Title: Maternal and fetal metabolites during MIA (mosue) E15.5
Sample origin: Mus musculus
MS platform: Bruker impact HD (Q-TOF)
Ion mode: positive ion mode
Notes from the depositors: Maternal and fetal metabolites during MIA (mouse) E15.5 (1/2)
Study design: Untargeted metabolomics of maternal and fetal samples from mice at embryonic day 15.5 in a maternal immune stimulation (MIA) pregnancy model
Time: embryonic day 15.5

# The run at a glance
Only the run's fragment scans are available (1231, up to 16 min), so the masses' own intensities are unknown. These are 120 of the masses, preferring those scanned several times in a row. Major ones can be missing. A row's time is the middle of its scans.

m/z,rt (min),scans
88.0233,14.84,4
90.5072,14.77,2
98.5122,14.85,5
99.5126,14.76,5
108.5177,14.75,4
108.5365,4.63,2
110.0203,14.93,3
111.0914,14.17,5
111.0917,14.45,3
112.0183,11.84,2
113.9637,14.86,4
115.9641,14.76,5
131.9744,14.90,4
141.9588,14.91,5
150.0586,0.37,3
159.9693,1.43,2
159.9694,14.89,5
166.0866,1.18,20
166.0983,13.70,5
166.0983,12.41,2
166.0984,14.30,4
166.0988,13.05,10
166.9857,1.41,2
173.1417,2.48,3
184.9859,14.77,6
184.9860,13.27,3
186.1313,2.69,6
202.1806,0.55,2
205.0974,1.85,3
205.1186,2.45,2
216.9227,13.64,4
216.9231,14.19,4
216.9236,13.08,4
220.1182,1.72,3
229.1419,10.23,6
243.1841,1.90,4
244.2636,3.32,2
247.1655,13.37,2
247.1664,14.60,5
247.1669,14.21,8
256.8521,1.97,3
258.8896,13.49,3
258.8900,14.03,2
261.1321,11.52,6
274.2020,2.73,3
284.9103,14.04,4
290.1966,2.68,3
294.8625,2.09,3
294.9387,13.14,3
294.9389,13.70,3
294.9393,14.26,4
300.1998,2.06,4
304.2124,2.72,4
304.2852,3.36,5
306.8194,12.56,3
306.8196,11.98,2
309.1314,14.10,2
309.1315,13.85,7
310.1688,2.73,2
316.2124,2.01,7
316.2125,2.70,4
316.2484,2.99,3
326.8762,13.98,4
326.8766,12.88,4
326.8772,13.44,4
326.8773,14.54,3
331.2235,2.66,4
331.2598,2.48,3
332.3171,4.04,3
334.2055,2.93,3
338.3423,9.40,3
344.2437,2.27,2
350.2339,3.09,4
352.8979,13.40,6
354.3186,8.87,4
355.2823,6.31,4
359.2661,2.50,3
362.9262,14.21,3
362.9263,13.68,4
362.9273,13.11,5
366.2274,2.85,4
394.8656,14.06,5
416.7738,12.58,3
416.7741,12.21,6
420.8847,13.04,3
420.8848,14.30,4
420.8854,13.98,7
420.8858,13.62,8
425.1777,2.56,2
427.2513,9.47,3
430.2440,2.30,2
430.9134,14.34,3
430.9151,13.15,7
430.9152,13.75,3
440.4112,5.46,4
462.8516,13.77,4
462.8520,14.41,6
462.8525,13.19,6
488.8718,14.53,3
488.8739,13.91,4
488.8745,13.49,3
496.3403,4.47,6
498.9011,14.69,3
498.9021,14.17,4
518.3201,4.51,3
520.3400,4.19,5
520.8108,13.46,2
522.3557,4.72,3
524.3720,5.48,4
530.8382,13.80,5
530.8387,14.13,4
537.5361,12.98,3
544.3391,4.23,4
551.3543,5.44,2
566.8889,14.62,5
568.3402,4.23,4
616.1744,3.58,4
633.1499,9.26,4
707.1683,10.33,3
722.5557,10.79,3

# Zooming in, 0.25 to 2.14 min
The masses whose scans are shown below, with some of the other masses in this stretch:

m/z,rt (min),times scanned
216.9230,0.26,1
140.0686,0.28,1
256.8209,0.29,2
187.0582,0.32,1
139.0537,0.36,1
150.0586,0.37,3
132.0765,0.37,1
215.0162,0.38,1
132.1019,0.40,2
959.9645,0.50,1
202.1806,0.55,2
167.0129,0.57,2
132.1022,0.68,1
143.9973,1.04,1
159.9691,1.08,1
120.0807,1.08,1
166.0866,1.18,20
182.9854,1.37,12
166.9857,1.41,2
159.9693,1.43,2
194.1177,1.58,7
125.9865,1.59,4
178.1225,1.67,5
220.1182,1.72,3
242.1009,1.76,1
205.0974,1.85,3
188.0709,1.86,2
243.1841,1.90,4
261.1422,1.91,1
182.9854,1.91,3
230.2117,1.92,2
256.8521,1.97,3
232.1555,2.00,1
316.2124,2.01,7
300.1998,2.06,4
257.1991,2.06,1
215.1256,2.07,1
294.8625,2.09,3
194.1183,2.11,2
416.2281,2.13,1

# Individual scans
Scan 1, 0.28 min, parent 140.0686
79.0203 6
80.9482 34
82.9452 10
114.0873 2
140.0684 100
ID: Ion formula probably C5H11NNaO2+. This ion alone may not settle the call.

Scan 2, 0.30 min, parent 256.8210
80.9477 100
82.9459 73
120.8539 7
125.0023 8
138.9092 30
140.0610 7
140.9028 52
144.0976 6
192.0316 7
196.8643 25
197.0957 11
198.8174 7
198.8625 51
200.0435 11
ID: Likely inorganic or metal-containing ion. Confidence 0.80.

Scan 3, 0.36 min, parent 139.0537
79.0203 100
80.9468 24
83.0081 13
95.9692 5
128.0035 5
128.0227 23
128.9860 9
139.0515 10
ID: Ion formula probably C3H11N2O2S+. A better scan would help confirm this. Confidence 0.73.
Peaks:
- 139.0515 precursor
- 79.0203 C2H7OS+ (CH4N2O lost)

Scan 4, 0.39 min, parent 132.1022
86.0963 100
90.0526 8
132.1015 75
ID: C6H14NO2+; most likely C6H13NO2 as [M+H]+. No structure assigned. Confidence 0.98. Likely class: Carboxylic acids and derivatives.
Ranked candidates for C6H13NO2 [M+H]+:
- 0.32 Leucine, CC(C)CC(N)C(=O)O
- 0.06 Isoleucine, CCC(C)C(N)C(=O)O
- 0.62 other
Peaks:
- 132.1015 precursor
- 86.0963 C5H12N+ (CH2O2 lost)

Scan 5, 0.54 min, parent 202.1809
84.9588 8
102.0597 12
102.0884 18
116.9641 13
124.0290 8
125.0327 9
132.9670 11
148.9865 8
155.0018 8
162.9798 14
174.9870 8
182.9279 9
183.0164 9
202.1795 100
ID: Ion formula probably C11H24NO2+. The call may need more than this one scan.

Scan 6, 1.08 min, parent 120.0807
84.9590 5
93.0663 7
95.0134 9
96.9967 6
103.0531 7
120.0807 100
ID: Ion formula C8H10N+; adduct and structure open.

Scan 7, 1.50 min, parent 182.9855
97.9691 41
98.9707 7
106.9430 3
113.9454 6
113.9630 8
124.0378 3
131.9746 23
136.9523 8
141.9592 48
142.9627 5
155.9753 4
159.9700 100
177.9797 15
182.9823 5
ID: Likely inorganic or metal-containing ion. Confidence 0.80.

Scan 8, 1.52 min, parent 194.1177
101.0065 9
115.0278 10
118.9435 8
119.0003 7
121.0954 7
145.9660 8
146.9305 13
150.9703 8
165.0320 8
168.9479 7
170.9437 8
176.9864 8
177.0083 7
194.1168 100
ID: Ion formula probably C11H16NO2+. A better scan would help confirm this.

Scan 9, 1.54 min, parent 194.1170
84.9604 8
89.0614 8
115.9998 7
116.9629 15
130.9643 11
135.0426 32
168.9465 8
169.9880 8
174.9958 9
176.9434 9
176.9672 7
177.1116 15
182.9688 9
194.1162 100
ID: Ion formula probably C11H16NO2+.

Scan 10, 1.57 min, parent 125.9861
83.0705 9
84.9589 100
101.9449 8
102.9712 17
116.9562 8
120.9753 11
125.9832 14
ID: Likely calcium adduct ion: CaC3H4NO2+. Confidence 0.65.

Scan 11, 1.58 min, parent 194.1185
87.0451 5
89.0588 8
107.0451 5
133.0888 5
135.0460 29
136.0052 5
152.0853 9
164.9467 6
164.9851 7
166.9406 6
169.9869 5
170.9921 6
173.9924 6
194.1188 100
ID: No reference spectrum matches. No formula scored well.

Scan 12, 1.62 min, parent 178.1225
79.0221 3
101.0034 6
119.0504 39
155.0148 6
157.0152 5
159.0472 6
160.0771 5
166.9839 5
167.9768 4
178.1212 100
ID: Ion formula C11H16NO+; adduct and structure open. A better scan would help confirm this.

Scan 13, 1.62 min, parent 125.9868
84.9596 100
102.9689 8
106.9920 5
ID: Likely calcium adduct ion: CaC3H4NO2+. Confidence 0.63.

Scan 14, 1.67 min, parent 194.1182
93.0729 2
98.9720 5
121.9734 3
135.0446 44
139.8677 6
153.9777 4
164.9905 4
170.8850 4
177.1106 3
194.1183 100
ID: Ion formula C11H16NO2+; adduct and structure open. A better scan would help confirm this. Confidence 0.93.
Peaks:
- 194.1183 precursor
- 135.0446 C8H7O2+ (C3H9N lost)

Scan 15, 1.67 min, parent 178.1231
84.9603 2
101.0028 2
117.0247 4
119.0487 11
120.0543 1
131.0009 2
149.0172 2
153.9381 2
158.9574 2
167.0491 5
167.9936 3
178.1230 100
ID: Ion formula C11H16NO+; adduct and structure open. A better scan would help confirm this.

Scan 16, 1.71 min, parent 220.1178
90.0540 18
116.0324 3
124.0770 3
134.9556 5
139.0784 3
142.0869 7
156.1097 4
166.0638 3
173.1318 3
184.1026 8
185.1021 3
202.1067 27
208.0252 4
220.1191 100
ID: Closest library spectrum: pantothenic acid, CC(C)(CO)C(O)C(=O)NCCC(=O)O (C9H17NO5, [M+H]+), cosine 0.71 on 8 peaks; too weak to name it. Formula candidates: C9H18NO5+, score 0.62. If right, neutral C9H17NO5, [M+H]+. Assuming C9H18NO5+: assigned product ions: 202.1067 C9H16NO4+, 90.0540 C3H8NO2+. Neutral losses: H2O to 202.1067.

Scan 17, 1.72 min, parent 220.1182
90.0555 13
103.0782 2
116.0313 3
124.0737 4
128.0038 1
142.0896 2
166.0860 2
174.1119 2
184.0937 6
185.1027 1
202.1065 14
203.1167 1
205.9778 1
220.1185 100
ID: Likely pantothenic acid, CC(C)(CO)C(O)C(=O)NCCC(=O)O (C9H17NO5, [M+H]+). A better scan would help confirm this. Confidence 0.86.
Ranked candidates for C9H17NO5 [M+H]+:
- 0.86 pantothenic acid, CC(C)(CO)C(O)C(=O)NCCC(=O)O
- 0.14 other
Peaks:
- 220.1185 precursor
- 202.1065 C9H16NO4+ (H2O lost)
- 174.1119 C8H16NO3+ (CH2O2 lost)
- 166.0860 C9H12NO2+ (3 H2O lost)
- 90.0555 C3H8NO2+

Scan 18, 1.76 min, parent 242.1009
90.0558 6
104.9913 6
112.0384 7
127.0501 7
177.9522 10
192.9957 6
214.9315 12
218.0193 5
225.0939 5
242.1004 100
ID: Elutes with scan 17, and the two masses fit one molecule, C9H17NO5, as [M+H]+ there and [M+Na]+ here. That would make the ion C9H17NNaO5+.

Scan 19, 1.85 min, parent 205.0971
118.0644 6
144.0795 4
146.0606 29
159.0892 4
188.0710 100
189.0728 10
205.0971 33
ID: C11H12N2O2, seen as [M+H]+. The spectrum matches Tryptophan, c12ccccc1[nH]cc2CC(N)C(=O)O (MSI level 2). Ambiguous: O=C(O)CNCc1c[nH]c2ccccc12 fits too. Belongs to Organoheterocyclic compounds > Indoles and derivatives.
Peaks:
- 205.0971 precursor
- 188.0710 C11H10NO2+ (NH3 lost)
- 144.0795 C10H10N+ (CH3NO2 lost)
- 118.0644 C8H8N+ (C3H5NO2 lost)

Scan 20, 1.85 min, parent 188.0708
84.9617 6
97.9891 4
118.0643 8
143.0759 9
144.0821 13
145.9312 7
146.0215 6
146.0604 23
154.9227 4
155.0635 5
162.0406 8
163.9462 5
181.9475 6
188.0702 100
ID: Elutes with scan 19, and together they fit one molecule, C11H12N2O2, as [M+H]+ there and [M+H-NH3]+ here. That would make the ion C11H10NO2+.

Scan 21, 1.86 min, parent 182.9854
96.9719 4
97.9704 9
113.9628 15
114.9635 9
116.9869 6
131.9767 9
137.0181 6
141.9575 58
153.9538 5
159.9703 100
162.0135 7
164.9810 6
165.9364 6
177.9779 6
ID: Likely inorganic or metal-containing ion. Confidence 0.80.

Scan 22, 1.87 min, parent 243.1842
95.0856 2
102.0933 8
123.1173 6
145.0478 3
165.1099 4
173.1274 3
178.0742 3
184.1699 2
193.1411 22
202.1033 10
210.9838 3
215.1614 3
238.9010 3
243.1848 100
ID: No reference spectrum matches. No formula scored well.

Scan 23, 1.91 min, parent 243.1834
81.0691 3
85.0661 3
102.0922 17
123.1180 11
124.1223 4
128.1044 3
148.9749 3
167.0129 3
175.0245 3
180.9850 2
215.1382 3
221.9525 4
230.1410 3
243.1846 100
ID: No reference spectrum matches. No formula scored well.

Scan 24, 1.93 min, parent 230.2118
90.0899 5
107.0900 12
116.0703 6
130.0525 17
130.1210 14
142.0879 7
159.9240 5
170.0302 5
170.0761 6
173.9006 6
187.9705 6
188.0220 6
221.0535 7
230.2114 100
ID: Ion formula C13H28NO2+; adduct and structure open. A better scan would help confirm this.

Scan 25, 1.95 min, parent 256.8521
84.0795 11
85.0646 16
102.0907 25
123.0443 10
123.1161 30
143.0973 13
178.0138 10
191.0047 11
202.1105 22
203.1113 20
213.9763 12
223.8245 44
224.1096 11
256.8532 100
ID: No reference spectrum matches. No formula scored well.

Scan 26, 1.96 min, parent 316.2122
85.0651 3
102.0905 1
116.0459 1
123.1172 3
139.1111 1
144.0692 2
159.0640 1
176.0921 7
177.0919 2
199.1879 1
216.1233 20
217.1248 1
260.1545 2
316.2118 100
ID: Tentatively COC(=O)CCC(=O)OCCN1C(C)(C)CC(O)CC1(C)C (C16H29NO5, [M+H]+). Confidence 0.61.
Ranked candidates for C16H29NO5 [M+H]+:
- 0.61 COC(=O)CCC(=O)OCCN1C(C)(C)CC(O)CC1(C)C
- 0.06 C=C(CC(=O)OC)OOCCN1C(C)(C)CC(O)CC1(C)C
- 0.03 COC(=O)CCC(=O)OCCN1C(C)(C)CCC(O)C1(C)C
- 0.30 other
Peaks:
- 316.2118 precursor
- 216.1233 C10H18NO4+
- 176.0921 C7H14NO4+
- 159.0640 C7H11O4+
- 139.1111 C9H15O+
- 123.1172 C9H15+
- 102.0905 C5H12NO+
- 85.0651 C5H9O+

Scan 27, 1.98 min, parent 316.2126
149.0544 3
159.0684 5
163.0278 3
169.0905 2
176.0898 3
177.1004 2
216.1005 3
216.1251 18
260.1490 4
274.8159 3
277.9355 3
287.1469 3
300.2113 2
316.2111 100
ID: Ion formula probably C16H30NO5+.

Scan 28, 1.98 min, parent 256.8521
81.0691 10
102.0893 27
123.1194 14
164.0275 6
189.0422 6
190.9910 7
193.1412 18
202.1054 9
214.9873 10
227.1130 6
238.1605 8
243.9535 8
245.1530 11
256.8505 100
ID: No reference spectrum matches. No formula scored well.

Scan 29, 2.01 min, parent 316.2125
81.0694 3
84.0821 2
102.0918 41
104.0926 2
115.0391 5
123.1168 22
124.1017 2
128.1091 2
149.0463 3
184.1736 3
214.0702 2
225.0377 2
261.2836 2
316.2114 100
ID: Ion formula probably C16H30NO5+. A better scan would help confirm this. Confidence 0.77.
Ranked candidates for C16H29NO5 [M+H]+:
- 0.31 COC(=O)CCC(=O)OCCN1C(C)(C)CC(O)CC1(C)C
- 0.13 C=C(CC(=O)OC)OOCCN1C(C)(C)CC(O)CC1(C)C
- 0.56 other
Peaks:
- 316.2114 precursor
- 123.1168 C9H15+
- 115.0391 C5H7O3+
- 102.0918 C5H12NO+
- 81.0694 C6H9+

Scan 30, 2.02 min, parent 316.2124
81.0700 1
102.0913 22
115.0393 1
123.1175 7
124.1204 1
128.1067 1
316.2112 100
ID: Ion formula probably C16H30NO5+. A better scan would help confirm this. Confidence 0.76.
Ranked candidates for C16H29NO5 [M+H]+:
- 0.31 COC(=O)CCC(=O)OCCN1C(C)(C)CC(O)CC1(C)C
- 0.13 C=C(CC(=O)OC)OOCCN1C(C)(C)CC(O)CC1(C)C
- 0.56 other
Peaks:
- 316.2112 precursor
- 128.1067 C7H14NO+
- 115.0393 C5H7O3+
- 102.0913 C5H12NO+
- 81.0700 C6H9+

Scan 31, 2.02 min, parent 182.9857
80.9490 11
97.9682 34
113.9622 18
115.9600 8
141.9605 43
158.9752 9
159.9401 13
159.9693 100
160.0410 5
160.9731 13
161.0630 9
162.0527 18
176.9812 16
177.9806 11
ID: Likely inorganic or metal-containing ion. Confidence 0.80.

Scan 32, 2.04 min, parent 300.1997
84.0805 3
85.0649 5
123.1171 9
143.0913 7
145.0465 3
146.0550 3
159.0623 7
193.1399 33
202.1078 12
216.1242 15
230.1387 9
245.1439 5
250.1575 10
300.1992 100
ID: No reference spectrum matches. No formula scored well.

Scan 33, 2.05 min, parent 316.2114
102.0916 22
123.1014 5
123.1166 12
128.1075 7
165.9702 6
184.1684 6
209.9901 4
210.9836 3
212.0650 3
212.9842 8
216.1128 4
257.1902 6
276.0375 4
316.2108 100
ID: Ion formula probably C16H30NO5+. A better scan would help confirm this.

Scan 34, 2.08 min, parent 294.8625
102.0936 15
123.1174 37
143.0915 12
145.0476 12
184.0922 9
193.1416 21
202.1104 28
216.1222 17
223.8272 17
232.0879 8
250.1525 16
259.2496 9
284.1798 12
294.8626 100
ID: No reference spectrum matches. No formula scored well.

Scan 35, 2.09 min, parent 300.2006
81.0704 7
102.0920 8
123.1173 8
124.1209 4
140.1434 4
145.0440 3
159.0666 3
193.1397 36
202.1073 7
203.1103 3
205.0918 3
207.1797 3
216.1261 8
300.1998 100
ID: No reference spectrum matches. No formula scored well.

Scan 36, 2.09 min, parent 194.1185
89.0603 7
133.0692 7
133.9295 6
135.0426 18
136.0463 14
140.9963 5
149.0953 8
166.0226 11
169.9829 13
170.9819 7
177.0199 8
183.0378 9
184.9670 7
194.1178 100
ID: Ion formula probably C11H16NO2+. A better scan would help confirm this.

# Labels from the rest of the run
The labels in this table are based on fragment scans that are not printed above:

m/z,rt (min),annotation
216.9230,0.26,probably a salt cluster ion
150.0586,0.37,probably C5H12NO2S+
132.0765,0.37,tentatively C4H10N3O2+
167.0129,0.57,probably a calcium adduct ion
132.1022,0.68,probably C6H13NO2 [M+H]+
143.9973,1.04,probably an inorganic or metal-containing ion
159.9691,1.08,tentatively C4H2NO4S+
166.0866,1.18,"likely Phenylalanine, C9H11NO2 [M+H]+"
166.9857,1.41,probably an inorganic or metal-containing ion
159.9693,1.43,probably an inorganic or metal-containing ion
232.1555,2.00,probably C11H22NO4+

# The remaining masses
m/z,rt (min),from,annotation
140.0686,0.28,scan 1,tentatively C5H11NNaO2+
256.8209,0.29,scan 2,probably an inorganic or metal-containing ion
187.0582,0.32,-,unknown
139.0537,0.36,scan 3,tentatively C3H11N2O2S+
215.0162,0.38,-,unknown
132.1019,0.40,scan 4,probably C6H13NO2 [M+H]+
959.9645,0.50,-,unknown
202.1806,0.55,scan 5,tentatively C11H24NO2+
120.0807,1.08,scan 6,probably C8H10N+
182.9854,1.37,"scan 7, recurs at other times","probably an inorganic or metal-containing ion (perhaps background, or a peak's tail)"
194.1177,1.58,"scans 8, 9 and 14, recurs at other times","tentatively C11H16NO2+ (perhaps background, or a peak's tail)"
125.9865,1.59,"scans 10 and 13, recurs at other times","probably a calcium adduct ion (perhaps background, or a peak's tail)"
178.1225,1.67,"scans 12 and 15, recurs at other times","probably C11H16NO+ (perhaps background, or a peak's tail)"
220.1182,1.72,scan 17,"likely pantothenic acid, C9H17NO5 [M+H]+"
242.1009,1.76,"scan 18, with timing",probably [M+Na]+ of the molecule that gives 220.1182 (likely pantothenic acid)
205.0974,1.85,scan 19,"putatively Tryptophan or an isomer, C11H12N2O2 [M+H]+"
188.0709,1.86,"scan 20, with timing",probably [M+H-NH3]+ of the molecule that gives 205.0974 (putatively Tryptophan or an isomer)
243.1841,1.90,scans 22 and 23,unknown
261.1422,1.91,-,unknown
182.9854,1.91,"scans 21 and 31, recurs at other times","probably an inorganic or metal-containing ion (perhaps background, or a peak's tail)"
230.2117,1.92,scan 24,probably C13H28NO2+
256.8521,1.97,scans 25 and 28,unknown
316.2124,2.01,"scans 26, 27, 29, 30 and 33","tentatively COC(=O)CCC(=O)OCCN1C(C)(C)CC(O)CC1(C)C, C16H29NO5 [M+H]+, usually a lab contaminant"
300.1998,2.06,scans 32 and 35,unknown
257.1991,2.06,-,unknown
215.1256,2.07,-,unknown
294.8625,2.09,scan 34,unknown
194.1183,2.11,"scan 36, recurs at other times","tentatively C11H16NO2+ (perhaps background, or a peak's tail)"
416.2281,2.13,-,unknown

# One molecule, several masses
- At 1.72 min, 2 masses probably come from one molecule, likely pantothenic acid (C9H17NO5): 220.1182 [M+H]+ and 242.1009 [M+Na]+.
- At 1.85 min, 2 masses probably come from one molecule, putatively Tryptophan or an isomer (C11H12N2O2): 205.0974 [M+H]+ and 188.0709 [M+H-NH3]+.